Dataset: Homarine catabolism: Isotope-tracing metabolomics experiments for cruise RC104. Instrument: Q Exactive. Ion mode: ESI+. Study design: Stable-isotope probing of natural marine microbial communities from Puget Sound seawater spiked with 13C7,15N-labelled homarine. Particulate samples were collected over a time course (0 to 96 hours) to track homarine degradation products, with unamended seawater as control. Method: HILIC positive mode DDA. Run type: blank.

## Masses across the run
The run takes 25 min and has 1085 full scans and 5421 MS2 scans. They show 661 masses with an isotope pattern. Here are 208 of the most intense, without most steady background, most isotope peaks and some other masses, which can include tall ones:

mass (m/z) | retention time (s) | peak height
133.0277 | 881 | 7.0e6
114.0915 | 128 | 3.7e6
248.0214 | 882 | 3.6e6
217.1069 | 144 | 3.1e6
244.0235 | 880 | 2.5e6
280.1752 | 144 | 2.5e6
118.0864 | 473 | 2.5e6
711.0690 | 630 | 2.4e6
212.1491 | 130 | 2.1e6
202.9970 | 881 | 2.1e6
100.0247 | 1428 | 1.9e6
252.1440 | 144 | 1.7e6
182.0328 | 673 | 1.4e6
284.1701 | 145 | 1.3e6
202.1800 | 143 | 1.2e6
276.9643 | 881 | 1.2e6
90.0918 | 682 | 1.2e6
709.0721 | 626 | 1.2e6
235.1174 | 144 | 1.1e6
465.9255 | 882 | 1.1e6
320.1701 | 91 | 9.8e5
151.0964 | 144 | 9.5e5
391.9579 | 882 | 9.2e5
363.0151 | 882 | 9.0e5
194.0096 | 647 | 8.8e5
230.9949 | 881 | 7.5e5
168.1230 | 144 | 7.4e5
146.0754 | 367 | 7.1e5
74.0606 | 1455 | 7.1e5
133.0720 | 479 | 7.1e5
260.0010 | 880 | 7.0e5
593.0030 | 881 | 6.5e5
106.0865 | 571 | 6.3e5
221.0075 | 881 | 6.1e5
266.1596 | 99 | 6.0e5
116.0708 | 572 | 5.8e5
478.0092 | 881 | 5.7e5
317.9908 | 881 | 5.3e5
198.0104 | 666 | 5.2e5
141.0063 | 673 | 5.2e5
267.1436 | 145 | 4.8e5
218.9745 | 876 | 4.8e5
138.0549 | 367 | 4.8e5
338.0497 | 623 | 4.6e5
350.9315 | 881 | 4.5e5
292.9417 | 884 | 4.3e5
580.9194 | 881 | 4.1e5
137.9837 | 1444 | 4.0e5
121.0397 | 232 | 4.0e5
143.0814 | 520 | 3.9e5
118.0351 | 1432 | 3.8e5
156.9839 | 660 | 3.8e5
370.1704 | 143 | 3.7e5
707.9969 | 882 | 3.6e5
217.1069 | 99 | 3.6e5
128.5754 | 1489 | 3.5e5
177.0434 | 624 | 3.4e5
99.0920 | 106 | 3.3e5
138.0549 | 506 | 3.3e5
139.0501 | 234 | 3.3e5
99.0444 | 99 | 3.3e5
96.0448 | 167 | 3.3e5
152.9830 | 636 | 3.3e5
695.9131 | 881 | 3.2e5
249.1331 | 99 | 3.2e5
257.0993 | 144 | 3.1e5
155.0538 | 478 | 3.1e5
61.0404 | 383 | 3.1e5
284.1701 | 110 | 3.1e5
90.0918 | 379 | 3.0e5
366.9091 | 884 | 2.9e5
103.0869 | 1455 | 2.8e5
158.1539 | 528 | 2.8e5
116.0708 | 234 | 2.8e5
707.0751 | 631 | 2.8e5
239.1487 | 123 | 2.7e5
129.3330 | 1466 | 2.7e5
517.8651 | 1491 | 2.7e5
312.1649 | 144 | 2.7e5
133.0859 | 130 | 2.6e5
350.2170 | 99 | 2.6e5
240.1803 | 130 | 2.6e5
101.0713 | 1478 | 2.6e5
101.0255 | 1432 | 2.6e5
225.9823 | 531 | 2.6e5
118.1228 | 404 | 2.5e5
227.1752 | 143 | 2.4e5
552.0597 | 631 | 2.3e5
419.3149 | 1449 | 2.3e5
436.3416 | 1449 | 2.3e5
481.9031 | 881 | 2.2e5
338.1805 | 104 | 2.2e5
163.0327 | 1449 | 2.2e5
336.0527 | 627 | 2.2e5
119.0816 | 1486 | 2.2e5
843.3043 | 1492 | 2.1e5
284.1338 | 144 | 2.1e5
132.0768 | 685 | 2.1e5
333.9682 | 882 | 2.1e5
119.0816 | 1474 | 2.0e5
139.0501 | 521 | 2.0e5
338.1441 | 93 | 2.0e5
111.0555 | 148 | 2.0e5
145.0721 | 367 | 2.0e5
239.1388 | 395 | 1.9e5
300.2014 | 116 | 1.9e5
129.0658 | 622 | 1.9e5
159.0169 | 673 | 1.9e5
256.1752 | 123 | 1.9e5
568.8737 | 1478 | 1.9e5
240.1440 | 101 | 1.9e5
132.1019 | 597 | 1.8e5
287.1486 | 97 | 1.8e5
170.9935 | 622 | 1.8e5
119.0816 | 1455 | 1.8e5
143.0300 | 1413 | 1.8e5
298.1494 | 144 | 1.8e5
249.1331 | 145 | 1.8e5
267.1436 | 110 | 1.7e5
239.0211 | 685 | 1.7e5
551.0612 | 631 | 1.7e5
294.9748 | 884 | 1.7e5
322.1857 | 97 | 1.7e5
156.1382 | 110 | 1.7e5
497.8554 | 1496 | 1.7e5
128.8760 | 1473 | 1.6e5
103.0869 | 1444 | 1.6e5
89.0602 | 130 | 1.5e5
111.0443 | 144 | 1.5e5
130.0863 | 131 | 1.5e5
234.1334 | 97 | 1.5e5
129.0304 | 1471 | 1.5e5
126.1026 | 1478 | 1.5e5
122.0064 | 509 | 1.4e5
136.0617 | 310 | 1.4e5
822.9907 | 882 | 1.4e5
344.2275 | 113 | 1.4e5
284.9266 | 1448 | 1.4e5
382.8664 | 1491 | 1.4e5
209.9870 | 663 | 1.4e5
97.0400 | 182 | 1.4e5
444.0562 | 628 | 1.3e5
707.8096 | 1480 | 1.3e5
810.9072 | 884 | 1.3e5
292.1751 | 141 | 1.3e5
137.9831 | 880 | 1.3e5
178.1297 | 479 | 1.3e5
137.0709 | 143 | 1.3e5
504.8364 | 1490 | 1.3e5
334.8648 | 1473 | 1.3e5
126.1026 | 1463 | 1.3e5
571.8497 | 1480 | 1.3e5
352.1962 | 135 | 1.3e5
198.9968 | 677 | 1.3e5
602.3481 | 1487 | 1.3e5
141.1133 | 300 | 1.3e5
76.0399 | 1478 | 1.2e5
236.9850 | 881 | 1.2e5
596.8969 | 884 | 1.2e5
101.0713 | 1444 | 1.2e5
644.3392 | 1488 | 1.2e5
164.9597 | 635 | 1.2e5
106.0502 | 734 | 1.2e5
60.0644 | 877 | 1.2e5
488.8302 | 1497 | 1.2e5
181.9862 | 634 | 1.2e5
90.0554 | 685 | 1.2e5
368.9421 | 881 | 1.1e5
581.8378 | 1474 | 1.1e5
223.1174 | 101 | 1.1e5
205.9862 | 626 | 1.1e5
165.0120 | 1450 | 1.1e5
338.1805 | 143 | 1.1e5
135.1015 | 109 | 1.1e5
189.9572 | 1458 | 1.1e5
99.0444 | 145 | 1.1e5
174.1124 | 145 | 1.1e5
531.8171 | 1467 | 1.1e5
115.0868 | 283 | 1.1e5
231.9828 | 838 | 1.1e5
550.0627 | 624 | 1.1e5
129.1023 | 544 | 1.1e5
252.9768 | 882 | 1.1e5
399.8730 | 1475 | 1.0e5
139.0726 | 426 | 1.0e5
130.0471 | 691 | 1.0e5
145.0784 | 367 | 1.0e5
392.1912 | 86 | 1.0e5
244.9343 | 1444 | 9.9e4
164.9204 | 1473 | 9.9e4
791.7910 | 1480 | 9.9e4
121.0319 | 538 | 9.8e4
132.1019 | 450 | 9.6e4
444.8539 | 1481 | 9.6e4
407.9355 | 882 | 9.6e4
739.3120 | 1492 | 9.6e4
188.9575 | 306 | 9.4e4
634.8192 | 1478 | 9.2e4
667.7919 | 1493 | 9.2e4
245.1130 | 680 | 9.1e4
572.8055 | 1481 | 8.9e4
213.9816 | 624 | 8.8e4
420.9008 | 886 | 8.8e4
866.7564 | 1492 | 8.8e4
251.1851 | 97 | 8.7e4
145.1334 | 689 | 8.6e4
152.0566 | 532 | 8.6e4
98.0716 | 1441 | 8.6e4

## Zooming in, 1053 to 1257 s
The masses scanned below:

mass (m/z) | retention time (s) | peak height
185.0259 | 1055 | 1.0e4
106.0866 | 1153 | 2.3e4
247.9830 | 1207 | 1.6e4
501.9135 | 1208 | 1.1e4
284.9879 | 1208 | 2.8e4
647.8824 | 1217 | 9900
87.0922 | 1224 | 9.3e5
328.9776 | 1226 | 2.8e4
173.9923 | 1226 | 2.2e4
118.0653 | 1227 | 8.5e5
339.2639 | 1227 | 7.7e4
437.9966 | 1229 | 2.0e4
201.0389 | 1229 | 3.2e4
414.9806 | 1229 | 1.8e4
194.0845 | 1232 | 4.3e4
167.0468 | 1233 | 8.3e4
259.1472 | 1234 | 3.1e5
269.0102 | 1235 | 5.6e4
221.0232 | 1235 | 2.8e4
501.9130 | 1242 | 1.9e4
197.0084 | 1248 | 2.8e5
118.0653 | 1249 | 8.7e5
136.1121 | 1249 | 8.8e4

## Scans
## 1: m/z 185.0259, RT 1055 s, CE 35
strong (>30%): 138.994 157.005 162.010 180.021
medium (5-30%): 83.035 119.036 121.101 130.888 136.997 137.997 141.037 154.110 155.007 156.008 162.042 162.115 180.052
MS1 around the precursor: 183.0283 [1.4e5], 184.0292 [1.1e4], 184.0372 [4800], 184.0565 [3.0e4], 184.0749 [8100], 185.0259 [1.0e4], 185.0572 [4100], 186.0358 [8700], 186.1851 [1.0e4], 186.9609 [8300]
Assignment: No annotation.

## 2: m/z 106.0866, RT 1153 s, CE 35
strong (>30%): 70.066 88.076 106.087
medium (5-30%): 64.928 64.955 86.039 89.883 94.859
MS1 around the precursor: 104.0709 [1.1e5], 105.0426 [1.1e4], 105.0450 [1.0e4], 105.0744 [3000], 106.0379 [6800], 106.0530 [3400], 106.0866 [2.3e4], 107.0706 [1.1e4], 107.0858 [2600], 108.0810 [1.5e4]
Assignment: Best ion formula, uncertain: C4H12NO2+. Another ion of the same compound would help confirm this. Estimated probability 0.90.
Peaks: 106.087 C4H12NO2+ (precursor); 88.076 C4H10NO+; 70.066 C4H8N+

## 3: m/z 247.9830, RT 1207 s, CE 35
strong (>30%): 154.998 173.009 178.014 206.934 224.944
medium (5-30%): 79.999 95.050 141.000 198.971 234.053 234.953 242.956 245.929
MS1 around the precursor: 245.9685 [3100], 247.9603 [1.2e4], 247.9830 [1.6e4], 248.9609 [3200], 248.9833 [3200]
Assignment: No confident match or formula.

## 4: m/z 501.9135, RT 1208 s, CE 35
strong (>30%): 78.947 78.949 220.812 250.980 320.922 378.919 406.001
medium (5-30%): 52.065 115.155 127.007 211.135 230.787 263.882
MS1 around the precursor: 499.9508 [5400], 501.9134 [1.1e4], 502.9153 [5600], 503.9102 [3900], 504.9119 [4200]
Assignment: Likely inorganic or metal-containing ion. Estimated probability 0.65.

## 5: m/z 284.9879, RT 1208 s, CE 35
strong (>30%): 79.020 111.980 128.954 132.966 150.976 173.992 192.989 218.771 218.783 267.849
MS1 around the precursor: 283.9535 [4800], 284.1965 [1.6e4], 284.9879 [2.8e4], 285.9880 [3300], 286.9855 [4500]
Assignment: Likely inorganic or metal-containing ion. Estimated probability 0.80.

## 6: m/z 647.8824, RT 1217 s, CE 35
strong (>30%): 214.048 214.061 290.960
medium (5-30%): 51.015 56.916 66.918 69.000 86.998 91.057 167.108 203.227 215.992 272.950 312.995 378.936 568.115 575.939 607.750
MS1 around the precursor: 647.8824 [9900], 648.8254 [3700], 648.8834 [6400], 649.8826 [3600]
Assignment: Likely inorganic or metal-containing ion. This scan alone may not settle the call. Estimated probability 0.78.

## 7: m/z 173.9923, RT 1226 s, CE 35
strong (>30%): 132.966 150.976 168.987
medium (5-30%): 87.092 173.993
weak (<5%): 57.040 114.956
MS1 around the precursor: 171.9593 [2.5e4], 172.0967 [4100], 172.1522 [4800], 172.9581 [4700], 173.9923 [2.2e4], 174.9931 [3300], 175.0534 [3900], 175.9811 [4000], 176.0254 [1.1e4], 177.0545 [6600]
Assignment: Likely inorganic or metal-containing ion. Estimated probability 0.80.

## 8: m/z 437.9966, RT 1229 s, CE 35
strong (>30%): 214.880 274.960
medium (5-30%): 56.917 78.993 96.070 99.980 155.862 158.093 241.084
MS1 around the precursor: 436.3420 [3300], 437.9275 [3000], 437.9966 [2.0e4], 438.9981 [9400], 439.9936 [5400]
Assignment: Likely inorganic or metal-containing ion. Estimated probability 0.65.

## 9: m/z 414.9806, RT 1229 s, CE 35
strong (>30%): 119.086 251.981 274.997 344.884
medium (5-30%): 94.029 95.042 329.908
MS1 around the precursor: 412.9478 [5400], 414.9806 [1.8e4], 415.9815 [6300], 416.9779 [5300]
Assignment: Unknown.

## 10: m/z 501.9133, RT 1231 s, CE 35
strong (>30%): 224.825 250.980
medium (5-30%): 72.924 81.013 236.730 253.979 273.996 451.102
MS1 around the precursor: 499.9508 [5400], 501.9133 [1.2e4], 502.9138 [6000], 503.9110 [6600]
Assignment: Likely inorganic or metal-containing ion. Estimated probability 0.65.

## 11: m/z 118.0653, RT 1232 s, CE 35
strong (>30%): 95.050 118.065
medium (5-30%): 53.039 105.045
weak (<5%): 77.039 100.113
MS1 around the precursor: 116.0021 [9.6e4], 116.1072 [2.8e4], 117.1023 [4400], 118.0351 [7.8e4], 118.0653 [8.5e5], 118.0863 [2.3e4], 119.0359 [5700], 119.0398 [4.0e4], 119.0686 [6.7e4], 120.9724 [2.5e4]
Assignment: Best ion formula, uncertain: C8H8N+.

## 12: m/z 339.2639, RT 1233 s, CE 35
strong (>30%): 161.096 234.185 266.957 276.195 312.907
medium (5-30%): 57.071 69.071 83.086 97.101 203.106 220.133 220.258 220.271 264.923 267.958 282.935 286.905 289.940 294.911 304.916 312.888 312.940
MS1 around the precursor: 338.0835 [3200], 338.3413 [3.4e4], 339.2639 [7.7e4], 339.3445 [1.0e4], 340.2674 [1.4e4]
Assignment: Unassigned.

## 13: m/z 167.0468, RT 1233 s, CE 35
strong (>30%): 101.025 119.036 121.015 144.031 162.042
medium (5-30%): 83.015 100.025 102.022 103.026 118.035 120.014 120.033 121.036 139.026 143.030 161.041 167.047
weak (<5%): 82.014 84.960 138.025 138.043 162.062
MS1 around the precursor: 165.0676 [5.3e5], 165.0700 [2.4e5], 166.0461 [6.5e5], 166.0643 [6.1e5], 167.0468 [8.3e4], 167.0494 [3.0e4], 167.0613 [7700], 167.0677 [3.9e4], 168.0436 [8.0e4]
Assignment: Unassigned. The spectrum may be mixed.

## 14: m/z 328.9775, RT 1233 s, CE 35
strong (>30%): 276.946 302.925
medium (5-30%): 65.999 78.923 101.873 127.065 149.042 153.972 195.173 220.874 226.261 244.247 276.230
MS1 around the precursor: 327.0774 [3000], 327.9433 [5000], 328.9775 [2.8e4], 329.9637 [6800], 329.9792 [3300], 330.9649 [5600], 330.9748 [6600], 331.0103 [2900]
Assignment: Likely inorganic or metal-containing ion. This scan alone may not settle the call. Estimated probability 0.78.

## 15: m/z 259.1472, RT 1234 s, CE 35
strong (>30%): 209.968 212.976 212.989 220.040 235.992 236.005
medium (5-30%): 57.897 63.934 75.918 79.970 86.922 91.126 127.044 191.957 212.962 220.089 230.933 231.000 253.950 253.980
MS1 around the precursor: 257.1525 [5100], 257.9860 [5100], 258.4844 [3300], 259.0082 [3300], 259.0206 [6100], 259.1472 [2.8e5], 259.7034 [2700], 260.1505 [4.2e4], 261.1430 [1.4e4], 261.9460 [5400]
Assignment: Likely inorganic or metal-containing ion. This scan alone may not settle the call. Estimated probability 0.78.

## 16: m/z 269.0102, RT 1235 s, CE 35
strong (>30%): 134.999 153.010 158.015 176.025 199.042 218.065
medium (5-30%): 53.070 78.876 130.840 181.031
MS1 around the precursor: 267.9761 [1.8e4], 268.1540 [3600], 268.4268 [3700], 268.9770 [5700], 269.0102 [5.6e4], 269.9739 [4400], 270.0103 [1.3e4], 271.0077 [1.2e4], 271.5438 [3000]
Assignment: Likely metal adduct ion. Estimated probability 0.51.

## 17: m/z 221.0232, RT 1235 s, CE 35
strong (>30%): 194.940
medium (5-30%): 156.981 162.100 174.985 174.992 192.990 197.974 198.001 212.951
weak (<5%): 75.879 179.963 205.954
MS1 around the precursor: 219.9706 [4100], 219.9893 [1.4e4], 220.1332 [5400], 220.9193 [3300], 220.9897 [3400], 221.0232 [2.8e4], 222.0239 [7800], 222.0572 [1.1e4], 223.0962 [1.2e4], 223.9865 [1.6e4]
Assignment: Likely inorganic or metal-containing ion. Estimated probability 0.80.

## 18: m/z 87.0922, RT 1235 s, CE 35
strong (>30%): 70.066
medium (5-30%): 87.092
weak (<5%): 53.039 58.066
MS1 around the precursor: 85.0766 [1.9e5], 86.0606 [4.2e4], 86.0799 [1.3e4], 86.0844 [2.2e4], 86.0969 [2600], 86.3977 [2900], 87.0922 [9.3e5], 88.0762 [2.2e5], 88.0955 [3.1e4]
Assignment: Ion C4H11N2+, likely [M+H]+ of C4H10N2; structure open. Estimated probability 0.87.
Peaks: 87.092 C4H11N2+ (precursor); 70.066 C4H8N+

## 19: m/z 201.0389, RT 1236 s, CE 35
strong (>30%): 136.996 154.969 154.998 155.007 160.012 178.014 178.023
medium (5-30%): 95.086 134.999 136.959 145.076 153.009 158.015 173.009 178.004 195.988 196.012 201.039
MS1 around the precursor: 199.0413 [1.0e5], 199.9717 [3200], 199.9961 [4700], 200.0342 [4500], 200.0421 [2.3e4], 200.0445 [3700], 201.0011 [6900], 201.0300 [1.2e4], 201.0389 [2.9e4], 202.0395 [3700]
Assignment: Losses from the precursor: C2H4 to 173.009, C2H6O to 154.998.

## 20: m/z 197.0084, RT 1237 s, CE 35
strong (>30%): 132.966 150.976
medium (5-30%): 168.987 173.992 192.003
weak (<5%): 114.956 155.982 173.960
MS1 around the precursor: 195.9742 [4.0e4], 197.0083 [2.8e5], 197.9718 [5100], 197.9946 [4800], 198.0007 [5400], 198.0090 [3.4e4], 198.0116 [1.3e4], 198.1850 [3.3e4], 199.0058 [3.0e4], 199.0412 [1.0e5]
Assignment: Likely inorganic or metal-containing ion. Estimated probability 0.80.

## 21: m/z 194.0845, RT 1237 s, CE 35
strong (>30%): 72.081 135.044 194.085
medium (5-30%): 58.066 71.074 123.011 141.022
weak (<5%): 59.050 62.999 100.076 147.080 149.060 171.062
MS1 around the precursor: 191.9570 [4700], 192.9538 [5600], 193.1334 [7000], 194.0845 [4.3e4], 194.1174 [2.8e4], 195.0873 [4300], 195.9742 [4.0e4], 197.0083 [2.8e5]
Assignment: Best ion formula, uncertain: C7H16NO3S+. Estimated probability 0.77.
Peaks: 194.085 C7H16NO3S+ (precursor); 123.011 C3H7O3S+; 72.081 C4H10N+; 58.066 C3H8N+

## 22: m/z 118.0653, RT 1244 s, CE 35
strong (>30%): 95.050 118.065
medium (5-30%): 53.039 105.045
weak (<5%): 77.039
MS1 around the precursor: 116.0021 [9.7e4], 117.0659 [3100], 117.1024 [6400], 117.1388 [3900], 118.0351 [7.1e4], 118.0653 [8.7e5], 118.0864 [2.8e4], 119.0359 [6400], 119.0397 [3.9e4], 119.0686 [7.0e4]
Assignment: Best ion formula, uncertain: C8H8N+.

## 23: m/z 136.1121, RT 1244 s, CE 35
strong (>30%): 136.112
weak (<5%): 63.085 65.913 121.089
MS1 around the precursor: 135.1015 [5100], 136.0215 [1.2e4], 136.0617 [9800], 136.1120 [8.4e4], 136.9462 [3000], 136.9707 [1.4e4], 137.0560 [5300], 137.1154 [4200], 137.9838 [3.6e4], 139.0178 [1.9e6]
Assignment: Composition C9H14N+; not identified further. Estimated probability 1.00.
Peaks: 136.112 C9H14N+ (precursor); 121.089 C8H11N+•

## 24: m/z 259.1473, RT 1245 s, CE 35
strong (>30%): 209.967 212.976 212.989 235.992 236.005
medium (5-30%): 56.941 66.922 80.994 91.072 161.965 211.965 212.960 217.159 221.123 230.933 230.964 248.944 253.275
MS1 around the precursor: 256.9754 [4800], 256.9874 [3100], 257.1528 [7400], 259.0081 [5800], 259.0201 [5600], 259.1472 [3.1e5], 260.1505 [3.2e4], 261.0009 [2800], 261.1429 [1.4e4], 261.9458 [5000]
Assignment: Likely inorganic or metal-containing ion. This scan alone may not settle the call. Estimated probability 0.78.

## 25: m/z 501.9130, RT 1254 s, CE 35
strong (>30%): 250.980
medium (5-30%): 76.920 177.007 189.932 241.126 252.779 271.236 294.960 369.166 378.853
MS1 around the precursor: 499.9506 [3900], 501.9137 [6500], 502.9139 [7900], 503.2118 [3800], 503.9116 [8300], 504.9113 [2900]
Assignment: Likely inorganic or metal-containing ion. Estimated probability 0.65.

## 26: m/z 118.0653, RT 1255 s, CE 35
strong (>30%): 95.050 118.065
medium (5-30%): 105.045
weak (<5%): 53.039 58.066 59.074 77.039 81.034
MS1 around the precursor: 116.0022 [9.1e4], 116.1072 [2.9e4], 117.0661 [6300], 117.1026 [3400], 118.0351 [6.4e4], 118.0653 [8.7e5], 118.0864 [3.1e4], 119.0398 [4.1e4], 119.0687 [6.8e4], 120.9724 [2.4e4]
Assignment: Best ion formula, uncertain: C8H8N+.

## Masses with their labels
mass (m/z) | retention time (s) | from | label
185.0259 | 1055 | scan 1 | unknown
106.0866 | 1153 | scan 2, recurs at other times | tentatively C4H12NO2+ (perhaps background, or a peak's tail)
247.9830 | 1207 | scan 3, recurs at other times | unknown (perhaps background, or a peak's tail)
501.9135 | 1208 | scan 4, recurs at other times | probably an inorganic or metal-containing ion (perhaps background, or a peak's tail)
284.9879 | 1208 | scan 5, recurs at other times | probably an inorganic or metal-containing ion (perhaps background, or a peak's tail)
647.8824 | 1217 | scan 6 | probably an inorganic or metal-containing ion
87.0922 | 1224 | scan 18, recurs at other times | probably C4H10N2 [M+H]+ (perhaps background, or a peak's tail)
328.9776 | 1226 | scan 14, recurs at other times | probably an inorganic or metal-containing ion (perhaps background, or a peak's tail)
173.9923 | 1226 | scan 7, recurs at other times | probably an inorganic or metal-containing ion (perhaps background, or a peak's tail)
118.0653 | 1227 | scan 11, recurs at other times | tentatively C8H8N+ (perhaps background, or a peak's tail)
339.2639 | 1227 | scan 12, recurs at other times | unknown (perhaps background, or a peak's tail)
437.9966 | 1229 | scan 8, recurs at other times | probably an inorganic or metal-containing ion (perhaps background, or a peak's tail)
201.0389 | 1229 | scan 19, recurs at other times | unknown (perhaps background, or a peak's tail)
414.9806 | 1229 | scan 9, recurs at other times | unknown (perhaps background, or a peak's tail)
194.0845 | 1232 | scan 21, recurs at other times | tentatively C7H16NO3S+ (perhaps background, or a peak's tail)
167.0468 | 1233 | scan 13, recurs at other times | unknown (perhaps background, or a peak's tail)
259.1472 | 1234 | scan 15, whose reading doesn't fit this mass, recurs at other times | unknown (perhaps background, or a peak's tail)
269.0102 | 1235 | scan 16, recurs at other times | probably a metal adduct ion (perhaps background, or a peak's tail)
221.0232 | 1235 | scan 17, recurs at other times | probably an inorganic or metal-containing ion (perhaps background, or a peak's tail)
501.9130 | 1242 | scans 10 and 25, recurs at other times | probably an inorganic or metal-containing ion (perhaps background, or a peak's tail)
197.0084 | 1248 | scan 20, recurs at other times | probably an inorganic or metal-containing ion (perhaps background, or a peak's tail)
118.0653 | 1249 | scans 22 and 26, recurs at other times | tentatively C8H8N+ (perhaps background, or a peak's tail)
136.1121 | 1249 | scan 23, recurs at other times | C9H14N+ (perhaps background, or a peak's tail)